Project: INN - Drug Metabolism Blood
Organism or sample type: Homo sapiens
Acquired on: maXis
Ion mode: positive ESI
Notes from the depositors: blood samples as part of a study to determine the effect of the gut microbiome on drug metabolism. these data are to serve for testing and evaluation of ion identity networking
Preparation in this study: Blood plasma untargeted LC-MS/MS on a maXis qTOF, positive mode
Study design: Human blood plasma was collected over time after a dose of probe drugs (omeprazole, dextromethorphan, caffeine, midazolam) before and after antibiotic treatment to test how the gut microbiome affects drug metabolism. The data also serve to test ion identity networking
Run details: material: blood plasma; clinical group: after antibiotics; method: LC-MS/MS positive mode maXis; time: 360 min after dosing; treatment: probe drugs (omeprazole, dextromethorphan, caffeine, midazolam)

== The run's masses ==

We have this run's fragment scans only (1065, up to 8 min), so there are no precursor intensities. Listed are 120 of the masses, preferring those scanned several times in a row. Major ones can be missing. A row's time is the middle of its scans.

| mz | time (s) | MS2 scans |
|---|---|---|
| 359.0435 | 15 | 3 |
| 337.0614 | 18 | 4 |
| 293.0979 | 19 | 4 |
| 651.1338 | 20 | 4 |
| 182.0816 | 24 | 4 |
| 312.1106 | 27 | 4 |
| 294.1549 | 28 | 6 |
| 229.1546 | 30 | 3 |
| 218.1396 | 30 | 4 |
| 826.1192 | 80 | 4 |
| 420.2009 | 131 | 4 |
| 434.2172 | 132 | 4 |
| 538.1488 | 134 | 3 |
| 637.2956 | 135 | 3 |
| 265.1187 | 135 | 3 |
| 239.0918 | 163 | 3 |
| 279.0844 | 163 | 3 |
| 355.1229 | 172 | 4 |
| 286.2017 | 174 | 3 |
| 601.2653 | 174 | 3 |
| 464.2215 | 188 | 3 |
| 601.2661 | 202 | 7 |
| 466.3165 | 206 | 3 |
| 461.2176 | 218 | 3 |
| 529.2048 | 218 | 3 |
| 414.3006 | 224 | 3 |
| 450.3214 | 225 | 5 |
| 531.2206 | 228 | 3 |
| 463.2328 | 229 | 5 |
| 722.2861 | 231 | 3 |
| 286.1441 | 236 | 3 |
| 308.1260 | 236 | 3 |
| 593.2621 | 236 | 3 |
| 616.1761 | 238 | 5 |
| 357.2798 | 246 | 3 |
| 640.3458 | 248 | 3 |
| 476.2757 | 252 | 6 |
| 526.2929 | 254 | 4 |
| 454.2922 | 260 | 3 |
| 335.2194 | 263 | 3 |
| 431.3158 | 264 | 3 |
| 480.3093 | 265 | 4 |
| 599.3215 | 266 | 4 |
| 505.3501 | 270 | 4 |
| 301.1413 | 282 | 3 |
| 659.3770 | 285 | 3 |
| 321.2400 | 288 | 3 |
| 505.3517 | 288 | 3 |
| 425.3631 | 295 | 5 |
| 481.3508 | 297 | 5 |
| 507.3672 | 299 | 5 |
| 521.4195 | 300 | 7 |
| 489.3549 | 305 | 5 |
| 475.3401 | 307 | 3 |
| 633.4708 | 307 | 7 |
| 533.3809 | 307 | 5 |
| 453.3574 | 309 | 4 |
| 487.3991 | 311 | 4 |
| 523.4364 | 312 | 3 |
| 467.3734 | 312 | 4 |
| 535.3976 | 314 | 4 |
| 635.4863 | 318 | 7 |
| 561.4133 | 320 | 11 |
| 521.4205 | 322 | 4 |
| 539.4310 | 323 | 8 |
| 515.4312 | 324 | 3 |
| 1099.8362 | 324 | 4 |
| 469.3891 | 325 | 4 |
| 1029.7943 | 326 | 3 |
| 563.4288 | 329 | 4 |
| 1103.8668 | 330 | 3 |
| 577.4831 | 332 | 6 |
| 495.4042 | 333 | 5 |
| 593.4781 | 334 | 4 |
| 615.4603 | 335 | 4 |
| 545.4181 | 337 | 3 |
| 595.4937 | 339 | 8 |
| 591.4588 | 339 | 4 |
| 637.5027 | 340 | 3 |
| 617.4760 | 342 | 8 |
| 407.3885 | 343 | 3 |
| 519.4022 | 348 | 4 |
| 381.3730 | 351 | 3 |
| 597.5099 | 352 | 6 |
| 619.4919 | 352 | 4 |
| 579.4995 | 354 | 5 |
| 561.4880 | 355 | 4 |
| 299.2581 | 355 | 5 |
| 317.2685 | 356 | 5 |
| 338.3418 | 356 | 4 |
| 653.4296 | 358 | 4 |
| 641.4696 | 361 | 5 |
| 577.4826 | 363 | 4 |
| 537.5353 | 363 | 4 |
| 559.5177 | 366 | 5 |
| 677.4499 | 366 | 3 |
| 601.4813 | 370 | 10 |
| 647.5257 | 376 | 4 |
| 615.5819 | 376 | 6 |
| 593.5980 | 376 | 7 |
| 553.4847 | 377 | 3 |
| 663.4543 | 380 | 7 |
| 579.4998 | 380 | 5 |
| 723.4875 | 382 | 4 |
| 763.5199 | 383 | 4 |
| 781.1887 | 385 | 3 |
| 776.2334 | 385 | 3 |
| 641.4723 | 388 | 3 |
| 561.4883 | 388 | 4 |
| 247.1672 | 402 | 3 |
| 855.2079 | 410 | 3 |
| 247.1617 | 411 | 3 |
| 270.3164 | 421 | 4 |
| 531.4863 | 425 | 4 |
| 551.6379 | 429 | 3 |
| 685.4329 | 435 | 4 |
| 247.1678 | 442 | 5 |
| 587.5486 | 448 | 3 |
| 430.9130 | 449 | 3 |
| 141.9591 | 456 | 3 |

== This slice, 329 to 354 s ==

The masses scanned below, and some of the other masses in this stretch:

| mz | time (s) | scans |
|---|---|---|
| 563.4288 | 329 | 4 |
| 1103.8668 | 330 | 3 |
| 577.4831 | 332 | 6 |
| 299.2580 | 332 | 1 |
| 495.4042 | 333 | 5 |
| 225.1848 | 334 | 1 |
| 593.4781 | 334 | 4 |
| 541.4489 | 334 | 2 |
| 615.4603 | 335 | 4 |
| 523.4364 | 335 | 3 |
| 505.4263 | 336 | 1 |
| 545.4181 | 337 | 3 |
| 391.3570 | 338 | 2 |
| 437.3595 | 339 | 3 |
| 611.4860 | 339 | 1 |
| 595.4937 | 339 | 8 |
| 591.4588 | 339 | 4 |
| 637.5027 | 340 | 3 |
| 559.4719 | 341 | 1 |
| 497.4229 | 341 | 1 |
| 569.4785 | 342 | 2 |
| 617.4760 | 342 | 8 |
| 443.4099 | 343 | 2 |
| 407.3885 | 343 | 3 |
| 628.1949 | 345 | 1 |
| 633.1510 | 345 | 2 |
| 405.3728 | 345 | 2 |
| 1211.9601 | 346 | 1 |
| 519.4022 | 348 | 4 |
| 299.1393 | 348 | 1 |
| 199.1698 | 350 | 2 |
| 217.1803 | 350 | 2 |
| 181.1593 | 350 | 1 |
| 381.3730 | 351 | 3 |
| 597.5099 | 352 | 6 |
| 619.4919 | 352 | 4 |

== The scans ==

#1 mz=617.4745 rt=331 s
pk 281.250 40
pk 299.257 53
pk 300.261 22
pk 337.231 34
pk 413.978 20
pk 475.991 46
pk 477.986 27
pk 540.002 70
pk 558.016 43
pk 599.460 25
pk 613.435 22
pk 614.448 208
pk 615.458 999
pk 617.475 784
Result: Ion formula probably C36H64NaO6+. The selected precursor is its M+2 isotope peak.

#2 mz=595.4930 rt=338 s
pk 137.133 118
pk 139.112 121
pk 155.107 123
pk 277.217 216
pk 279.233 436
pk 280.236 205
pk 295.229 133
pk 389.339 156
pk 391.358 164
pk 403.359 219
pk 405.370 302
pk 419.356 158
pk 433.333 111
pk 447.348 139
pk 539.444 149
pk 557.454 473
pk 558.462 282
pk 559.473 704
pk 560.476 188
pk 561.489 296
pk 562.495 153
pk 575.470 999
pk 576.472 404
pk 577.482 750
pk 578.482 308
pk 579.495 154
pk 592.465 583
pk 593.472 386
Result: Ion formula probably C36H67O6+.
Annotated peaks:
137.133 C10H17+
139.112 C9H15O+
155.107 C9H15O2+
277.217 C18H29O2+
279.233 C18H31O2+
295.229 C18H31O3+
389.339 C26H45O2+
391.358 C26H47O2+
403.359 C27H47O2+
405.370 C27H49O2+
419.356 C27H47O3+
559.473 C36H63O4+ loss of 2 H2O
577.482 C36H65O5+ loss of H2O

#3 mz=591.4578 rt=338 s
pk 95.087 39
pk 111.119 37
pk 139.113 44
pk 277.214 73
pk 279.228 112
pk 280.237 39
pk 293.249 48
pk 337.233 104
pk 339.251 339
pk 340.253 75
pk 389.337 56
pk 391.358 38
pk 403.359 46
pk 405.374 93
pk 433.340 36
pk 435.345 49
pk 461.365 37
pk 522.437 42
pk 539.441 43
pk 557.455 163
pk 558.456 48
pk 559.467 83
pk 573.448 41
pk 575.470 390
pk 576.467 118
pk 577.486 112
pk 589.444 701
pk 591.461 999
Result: Fragments with one fitting formula: 95.087 C7H11+. Ranked ion formulas (unconfirmed): C34H64NaO6+ 0.09. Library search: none.

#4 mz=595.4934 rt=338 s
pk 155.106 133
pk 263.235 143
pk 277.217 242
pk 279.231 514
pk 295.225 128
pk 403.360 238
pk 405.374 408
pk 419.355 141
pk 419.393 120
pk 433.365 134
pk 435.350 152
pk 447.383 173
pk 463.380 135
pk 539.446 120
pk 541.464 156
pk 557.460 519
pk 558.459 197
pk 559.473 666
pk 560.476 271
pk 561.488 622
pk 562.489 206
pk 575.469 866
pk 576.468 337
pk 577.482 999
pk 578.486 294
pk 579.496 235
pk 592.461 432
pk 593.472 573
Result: Ion formula probably C36H67O6+.
Annotated peaks:
155.106 C9H15O2+
263.235 C18H31O+
277.217 C18H29O2+
279.231 C18H31O2+
295.225 C18H31O3+
403.360 C27H47O2+
405.374 C27H49O2+
419.355 C27H47O3+
419.393 C28H51O2+
433.365 C28H49O3+
435.350 C27H47O4+
447.383 C29H51O3+
463.380 C29H51O4+
541.464 C36H61O3+ loss of 3 H2O
559.473 C36H63O4+ loss of 2 H2O
577.482 C36H65O5+ loss of H2O

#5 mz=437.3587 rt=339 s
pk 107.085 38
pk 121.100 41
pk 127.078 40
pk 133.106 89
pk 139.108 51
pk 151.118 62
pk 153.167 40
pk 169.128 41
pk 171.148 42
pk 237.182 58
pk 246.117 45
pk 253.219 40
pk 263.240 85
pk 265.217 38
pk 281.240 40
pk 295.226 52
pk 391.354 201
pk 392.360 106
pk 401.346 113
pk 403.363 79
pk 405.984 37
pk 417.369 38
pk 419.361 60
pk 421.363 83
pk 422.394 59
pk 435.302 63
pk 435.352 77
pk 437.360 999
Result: Ion formula probably C27H49O4+. A better scan would help confirm this.

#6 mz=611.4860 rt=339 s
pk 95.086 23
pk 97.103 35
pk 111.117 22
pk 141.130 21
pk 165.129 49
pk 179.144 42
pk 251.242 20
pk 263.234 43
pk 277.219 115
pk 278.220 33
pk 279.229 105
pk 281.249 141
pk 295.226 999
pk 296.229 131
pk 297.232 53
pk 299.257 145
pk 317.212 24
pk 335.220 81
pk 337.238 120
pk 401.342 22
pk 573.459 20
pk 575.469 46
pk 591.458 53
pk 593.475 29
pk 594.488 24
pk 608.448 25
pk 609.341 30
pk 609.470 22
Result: No confident formula. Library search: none.

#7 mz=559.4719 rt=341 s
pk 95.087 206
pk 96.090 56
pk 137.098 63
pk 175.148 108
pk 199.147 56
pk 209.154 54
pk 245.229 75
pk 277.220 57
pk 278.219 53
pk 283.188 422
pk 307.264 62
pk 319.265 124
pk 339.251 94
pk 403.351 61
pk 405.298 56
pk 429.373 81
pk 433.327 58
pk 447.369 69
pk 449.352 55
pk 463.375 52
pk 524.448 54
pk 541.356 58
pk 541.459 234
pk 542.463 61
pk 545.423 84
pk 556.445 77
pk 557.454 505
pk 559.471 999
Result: Ion formula probably C36H63O4+. A better scan would help confirm this.
Annotated peaks:
95.087 C7H11+
137.098 C9H13O+
175.148 C13H19+
199.147 C15H19+
209.154 C13H21O2+
245.229 C18H29+
283.188 C16H27O4+
307.264 C20H35O2+
319.265 C21H35O2+
339.251 C20H35O4+
405.298 C25H41O4+
429.373 C29H49O2+
433.327 C27H45O4+
463.375 C29H51O4+ loss of C7H12
541.459 C36H61O3+ loss of H2O
559.471 C36H63O4+ precursor

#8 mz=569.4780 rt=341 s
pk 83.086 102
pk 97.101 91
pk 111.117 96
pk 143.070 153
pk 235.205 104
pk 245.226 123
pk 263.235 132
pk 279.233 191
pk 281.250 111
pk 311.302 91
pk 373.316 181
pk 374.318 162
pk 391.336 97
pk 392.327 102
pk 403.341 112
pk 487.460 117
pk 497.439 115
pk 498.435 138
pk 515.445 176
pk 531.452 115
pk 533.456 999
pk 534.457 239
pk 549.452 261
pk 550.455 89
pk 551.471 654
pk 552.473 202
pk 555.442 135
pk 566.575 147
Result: Ion formula probably C34H65O6+.
Annotated peaks:
83.086 C6H11+
97.101 C7H13+
111.117 C8H15+
143.070 C7H11O3+
235.205 C16H27O+
245.226 C18H29+
263.235 C18H31O+
279.233 C18H31O2+
281.250 C18H33O2+
403.341 C23H47O5+
497.439 C34H57O2+
515.445 C34H59O3+ loss of 3 H2O
533.456 C34H61O4+ loss of 2 H2O
551.471 C34H63O5+ loss of H2O

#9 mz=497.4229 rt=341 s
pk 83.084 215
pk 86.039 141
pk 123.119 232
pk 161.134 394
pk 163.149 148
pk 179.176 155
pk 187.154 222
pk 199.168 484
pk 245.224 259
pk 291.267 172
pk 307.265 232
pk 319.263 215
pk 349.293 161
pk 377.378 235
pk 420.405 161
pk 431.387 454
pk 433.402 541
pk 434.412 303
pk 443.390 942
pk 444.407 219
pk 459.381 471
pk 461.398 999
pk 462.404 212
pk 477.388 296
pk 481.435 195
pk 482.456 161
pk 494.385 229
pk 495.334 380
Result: Mass differences fit 2 H2O to 461.398, 3 H2O to 443.390. Fragments with one fitting formula: 163.149 C12H19+, 123.119 C9H15+, 83.084 C6H11+. Ranked ion formulas (unconfirmed): C30H57O5+ 0.46. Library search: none.

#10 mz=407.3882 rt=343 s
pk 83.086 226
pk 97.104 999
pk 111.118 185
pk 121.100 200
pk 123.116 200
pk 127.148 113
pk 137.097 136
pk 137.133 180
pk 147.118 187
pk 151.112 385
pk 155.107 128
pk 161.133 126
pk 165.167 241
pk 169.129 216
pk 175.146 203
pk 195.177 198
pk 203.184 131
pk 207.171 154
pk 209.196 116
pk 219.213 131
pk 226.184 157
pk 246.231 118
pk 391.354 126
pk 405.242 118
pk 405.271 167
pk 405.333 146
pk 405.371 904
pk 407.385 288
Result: Fragments with one fitting formula: 137.133 C10H17+, 127.148 C9H19+, 111.118 C8H15+, 83.086 C6H11+. No confident formula. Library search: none.

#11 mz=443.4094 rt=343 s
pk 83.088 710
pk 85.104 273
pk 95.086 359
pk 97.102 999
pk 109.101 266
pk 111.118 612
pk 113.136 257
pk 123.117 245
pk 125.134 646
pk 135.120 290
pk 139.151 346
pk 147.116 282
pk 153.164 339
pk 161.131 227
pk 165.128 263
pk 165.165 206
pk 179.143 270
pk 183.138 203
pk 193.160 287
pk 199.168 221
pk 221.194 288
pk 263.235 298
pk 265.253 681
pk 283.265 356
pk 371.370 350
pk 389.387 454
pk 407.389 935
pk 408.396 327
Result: Ion formula probably C27H55O4+.
Annotated peaks:
95.086 C7H11+
97.102 C7H13+
109.101 C8H13+
111.118 C8H15+
123.117 C9H15+
125.134 C9H17+
147.116 C11H15+
153.164 C11H21+
161.131 C12H17+
165.128 C11H17O+
165.165 C12H21+
179.143 C12H19O+
183.138 C11H19O2+
193.160 C13H21O+
199.168 C12H23O2+
283.265 C18H35O2+
371.370 C27H47+
407.389 C27H51O2+ loss of 2 H2O

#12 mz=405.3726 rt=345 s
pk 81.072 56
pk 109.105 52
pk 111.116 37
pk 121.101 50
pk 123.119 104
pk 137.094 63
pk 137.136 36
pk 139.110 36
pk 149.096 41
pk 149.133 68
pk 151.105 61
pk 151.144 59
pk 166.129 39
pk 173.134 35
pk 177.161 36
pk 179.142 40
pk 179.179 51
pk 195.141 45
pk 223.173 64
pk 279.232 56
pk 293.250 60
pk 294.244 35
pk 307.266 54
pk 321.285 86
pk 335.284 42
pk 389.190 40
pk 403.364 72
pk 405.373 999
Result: Ion formula probably C27H49O2+. Possibly formed in the source.

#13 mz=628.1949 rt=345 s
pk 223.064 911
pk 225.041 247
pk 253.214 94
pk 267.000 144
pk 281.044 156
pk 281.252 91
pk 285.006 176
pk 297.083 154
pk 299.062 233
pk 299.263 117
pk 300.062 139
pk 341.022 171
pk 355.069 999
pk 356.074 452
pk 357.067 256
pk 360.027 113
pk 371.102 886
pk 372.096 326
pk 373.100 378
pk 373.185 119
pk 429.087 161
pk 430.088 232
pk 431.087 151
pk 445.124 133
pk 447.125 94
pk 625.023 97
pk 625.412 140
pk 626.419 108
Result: Likely siloxane background ion.

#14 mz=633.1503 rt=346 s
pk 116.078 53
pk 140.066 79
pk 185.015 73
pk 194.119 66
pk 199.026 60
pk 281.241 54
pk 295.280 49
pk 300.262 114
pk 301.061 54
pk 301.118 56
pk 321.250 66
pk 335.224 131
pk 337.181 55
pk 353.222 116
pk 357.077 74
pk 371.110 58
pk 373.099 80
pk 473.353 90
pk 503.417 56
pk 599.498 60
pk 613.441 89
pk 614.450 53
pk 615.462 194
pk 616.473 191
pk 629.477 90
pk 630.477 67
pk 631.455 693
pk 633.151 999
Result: Ion formula probably C27H30NaO16+. Another ion of the same compound would help confirm this.

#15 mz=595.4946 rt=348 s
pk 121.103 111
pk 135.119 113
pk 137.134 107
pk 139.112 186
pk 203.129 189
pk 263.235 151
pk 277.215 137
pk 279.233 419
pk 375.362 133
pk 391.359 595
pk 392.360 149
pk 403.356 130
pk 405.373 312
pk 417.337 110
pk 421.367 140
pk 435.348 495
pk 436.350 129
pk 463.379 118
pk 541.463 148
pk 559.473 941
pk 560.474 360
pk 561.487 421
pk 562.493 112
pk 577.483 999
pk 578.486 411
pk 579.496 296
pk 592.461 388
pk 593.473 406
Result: Ion formula probably C36H67O6+.
Annotated peaks:
121.103 C9H13+
137.134 C10H17+
139.112 C9H15O+
203.129 C10H19O4+
263.235 C18H31O+
277.215 C18H29O2+
279.233 C18H31O2+
375.362 C26H47O+
391.359 C26H47O2+
403.356 C27H47O2+
405.373 C27H49O2+
421.367 C27H49O3+
435.348 C27H47O4+
463.379 C29H51O4+
541.463 C36H61O3+ loss of 3 H2O
559.473 C36H63O4+ loss of 2 H2O
577.483 C36H65O5+ loss of H2O

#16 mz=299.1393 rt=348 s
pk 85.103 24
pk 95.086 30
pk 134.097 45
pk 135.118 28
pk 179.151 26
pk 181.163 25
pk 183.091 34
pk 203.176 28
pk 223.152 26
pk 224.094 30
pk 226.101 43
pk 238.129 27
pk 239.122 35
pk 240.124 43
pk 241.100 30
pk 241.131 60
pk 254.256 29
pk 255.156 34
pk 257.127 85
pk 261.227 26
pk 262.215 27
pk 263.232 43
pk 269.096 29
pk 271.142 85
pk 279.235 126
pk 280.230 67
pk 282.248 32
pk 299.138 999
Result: Ion formula probably C17H19N2O3+. A better scan would help confirm this.

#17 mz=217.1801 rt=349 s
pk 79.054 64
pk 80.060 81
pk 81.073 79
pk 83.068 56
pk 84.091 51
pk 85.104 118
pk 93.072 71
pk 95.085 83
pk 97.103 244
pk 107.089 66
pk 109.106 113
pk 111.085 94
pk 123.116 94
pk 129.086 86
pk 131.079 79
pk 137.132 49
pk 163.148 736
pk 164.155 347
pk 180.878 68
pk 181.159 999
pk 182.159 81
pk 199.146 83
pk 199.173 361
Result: Ion C12H25O3+, likely [M+H]+ of C12H24O3; structure open.
Annotated peaks:
79.054 C6H7+
93.072 C7H9+
95.085 C7H11+
97.103 C7H13+
123.116 C9H15+
137.132 C10H17+
163.148 C12H19+ loss of 3 H2O
181.159 C12H21O+ loss of 2 H2O

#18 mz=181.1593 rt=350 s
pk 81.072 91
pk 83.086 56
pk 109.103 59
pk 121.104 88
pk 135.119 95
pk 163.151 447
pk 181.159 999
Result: Comes out with scan 17, and the two masses fit one molecule, C12H24O3, as [M+H]+ there and [M+H-2H2O]+ here. So this ion is probably C12H21O+.

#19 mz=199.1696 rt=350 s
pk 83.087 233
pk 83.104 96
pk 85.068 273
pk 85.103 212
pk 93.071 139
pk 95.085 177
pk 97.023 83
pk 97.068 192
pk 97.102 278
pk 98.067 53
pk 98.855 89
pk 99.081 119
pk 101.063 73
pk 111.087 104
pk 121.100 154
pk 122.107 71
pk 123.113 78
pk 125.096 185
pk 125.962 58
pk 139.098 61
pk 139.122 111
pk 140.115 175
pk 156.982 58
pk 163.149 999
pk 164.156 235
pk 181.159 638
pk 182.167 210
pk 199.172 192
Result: Elutes with scan 17, and together they fit one molecule, C12H24O3, as [M+H]+ there and [M+H-H2O]+ here. The ion is then C12H23O2+.
Possible structures for C12H22O2 [M+H]+ (probability):
7-Hexyloxepan-2-one, CCCCCCC1CCCCC(=O)O1 (0.18)
5-Dodecanolide, CCCCCCCC1CCCC(=O)O1 (0.13)
gamma-Dodecalactone, CCCCCCCCC1CCC(=O)O1 (0.09)
10-Methylundecan-5-olide, CC(C)CCCCC1CCCC(=O)O1 (0.07)
9-butyloxonan-2-one, CCCCC1CCCCCCC(=O)O1 (0.06)
not listed (0.47)
Annotated peaks:
83.087 C6H11+
93.071 C7H9+
95.085 C7H11+
97.102 C7H13+
99.081 C6H11O+
121.100 C9H13+
125.096 C8H13O+ loss of C4H10O
163.149 C12H19+ loss of 2 H2O
181.159 C12H21O+ loss of H2O

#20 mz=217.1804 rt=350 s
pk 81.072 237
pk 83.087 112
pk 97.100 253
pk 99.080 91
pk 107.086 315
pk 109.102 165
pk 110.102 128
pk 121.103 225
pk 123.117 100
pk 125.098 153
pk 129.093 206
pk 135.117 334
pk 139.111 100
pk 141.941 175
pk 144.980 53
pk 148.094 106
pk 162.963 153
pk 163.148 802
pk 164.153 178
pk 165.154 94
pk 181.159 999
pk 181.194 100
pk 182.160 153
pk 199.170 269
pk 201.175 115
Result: Ion C12H25O3+, likely [M+H]+ of C12H24O3; structure open.
Annotated peaks:
97.100 C7H13+
99.080 C6H11O+
107.086 C8H11+
109.102 C8H13+
121.103 C9H13+
123.117 C9H15+
135.117 C10H15+
139.111 C9H15O+
163.148 C12H19+ loss of 3 H2O
181.159 C12H21O+ loss of 2 H2O
199.170 C12H23O2+ loss of H2O

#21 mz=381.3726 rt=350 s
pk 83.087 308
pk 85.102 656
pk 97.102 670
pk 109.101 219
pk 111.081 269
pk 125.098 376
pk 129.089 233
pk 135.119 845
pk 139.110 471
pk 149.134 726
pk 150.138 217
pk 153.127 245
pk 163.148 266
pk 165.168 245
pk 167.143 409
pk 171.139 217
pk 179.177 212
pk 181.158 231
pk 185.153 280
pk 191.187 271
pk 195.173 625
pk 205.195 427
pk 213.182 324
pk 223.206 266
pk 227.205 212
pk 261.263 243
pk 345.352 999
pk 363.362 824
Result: The ion is C25H49O2+.
Annotated peaks:
85.102 C6H13+
97.102 C7H13+
109.101 C8H13+
111.081 C7H11O+
125.098 C8H13O+
135.119 C10H15+
139.110 C9H15O+
153.127 C10H17O+
163.148 C12H19+
167.143 C11H19O+
171.139 C10H19O2+
181.158 C12H21O+
185.153 C11H21O2+
195.173 C13H23O+
205.195 C15H25+
223.206 C15H27O+
345.352 C25H45+ loss of 2 H2O
363.362 C25H47O+ loss of H2O

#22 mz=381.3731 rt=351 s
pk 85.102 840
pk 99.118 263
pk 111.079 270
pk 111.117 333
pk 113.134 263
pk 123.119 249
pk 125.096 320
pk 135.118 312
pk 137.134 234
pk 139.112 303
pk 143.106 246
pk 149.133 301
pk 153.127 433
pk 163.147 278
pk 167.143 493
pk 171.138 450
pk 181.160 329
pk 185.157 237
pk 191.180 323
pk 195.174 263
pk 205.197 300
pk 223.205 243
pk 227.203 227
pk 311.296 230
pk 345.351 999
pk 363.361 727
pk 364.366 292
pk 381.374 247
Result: Ion formula probably C25H49O2+.
Annotated peaks:
85.102 C6H13+
99.118 C7H15+
111.079 C7H11O+
111.117 C8H15+
113.134 C8H17+
125.096 C8H13O+
135.118 C10H15+
137.134 C10H17+
139.112 C9H15O+
143.106 C8H15O2+
149.133 C11H17+
153.127 C10H17O+
163.147 C12H19+
167.143 C11H19O+
171.138 C10H19O2+
181.160 C12H21O+
191.180 C14H23+
195.174 C13H23O+
205.197 C15H25+
223.205 C15H27O+
227.203 C14H27O2+
311.296 C20H39O2+ loss of C5H10
345.351 C25H45+ loss of 2 H2O
363.361 C25H47O+ loss of H2O
381.374 C25H49O2+ precursor

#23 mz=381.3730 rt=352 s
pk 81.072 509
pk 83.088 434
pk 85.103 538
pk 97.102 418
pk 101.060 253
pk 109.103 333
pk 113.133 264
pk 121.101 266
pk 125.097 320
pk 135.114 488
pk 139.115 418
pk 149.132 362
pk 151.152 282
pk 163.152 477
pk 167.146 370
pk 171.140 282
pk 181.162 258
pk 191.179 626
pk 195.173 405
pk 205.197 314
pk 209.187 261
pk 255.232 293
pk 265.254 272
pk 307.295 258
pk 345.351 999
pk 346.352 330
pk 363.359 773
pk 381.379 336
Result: The ion is C25H49O2+.
Annotated peaks:
81.072 C6H9+
97.102 C7H13+
101.060 C5H9O2+
113.133 C8H17+
121.101 C9H13+
125.097 C8H13O+
149.132 C11H17+
171.140 C10H19O2+
191.179 C14H23+
195.173 C13H23O+
205.197 C15H25+
255.232 C16H31O2+
265.254 C18H33O+
345.351 C25H45+ loss of 2 H2O
363.359 C25H47O+ loss of H2O

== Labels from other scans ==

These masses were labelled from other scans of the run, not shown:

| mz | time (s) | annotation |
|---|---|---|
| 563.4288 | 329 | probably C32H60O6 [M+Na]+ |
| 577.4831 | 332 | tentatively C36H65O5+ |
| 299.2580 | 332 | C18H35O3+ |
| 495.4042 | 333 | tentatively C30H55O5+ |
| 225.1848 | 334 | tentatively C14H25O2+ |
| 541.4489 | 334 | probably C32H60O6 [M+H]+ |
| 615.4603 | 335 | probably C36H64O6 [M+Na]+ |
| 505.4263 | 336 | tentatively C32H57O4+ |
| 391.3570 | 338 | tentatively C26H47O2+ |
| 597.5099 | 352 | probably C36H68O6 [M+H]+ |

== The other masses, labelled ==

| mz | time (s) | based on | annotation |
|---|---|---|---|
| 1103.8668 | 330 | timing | probably [2M+Na]+ of the molecule that gives 541.4489 (C32H60O6) |
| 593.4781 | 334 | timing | probably [M+H]+ of the molecule that gives 615.4603 (C36H64O6) |
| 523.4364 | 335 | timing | probably [M+H-H2O]+ of the molecule that gives 541.4489 (C32H60O6) |
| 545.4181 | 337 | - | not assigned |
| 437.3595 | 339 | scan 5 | tentatively C27H49O4+ |
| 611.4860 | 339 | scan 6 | not assigned |
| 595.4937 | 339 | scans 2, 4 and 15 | tentatively C36H67O6+ |
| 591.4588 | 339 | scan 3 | not assigned |
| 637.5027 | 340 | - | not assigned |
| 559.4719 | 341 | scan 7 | tentatively C36H63O4+ |
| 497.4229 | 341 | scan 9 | not assigned |
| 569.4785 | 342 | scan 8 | tentatively C34H65O6+ |
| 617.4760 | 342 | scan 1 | perhaps an isotope peak of C36H64NaO6+ |
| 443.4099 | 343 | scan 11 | tentatively C27H55O4+ |
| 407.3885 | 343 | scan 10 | not assigned |
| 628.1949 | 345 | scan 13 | probably a siloxane background ion |
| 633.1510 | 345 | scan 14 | tentatively C27H30NaO16+ |
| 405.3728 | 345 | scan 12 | tentatively C27H49O2+ |
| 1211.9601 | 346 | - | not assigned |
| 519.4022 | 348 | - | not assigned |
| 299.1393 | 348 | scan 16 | tentatively C17H19N2O3+ |
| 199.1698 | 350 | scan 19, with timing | probably [M+H-H2O]+ of the molecule that gives 217.1803 (C12H24O3) |
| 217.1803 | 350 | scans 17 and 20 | probably C12H24O3 [M+H]+ |
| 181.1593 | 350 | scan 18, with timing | probably [M+H-2H2O]+ of the molecule that gives 217.1803 (C12H24O3) |
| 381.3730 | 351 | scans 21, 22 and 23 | C25H49O2+ |
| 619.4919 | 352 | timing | probably [M+Na]+ of the molecule that gives 597.5099 (C36H68O6) |

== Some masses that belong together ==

- At 334 s, 3 masses probably come from one molecule, C32H60O6: 541.4489 [M+H]+, 523.4364 [M+H-H2O]+ and 1103.8668 [2M+Na]+.
- At 335 s, 2 masses probably come from one molecule, C36H64O6: 615.4603 [M+Na]+ and 593.4781 [M+H]+.
- At 350 s, 3 masses probably come from one molecule, C12H24O3: 217.1803 [M+H]+, 199.1698 [M+H-H2O]+ and 181.1593 [M+H-2H2O]+.
- At 352 s, 2 masses probably come from one molecule, C36H68O6: 597.5099 [M+H]+ and 619.4919 [M+Na]+.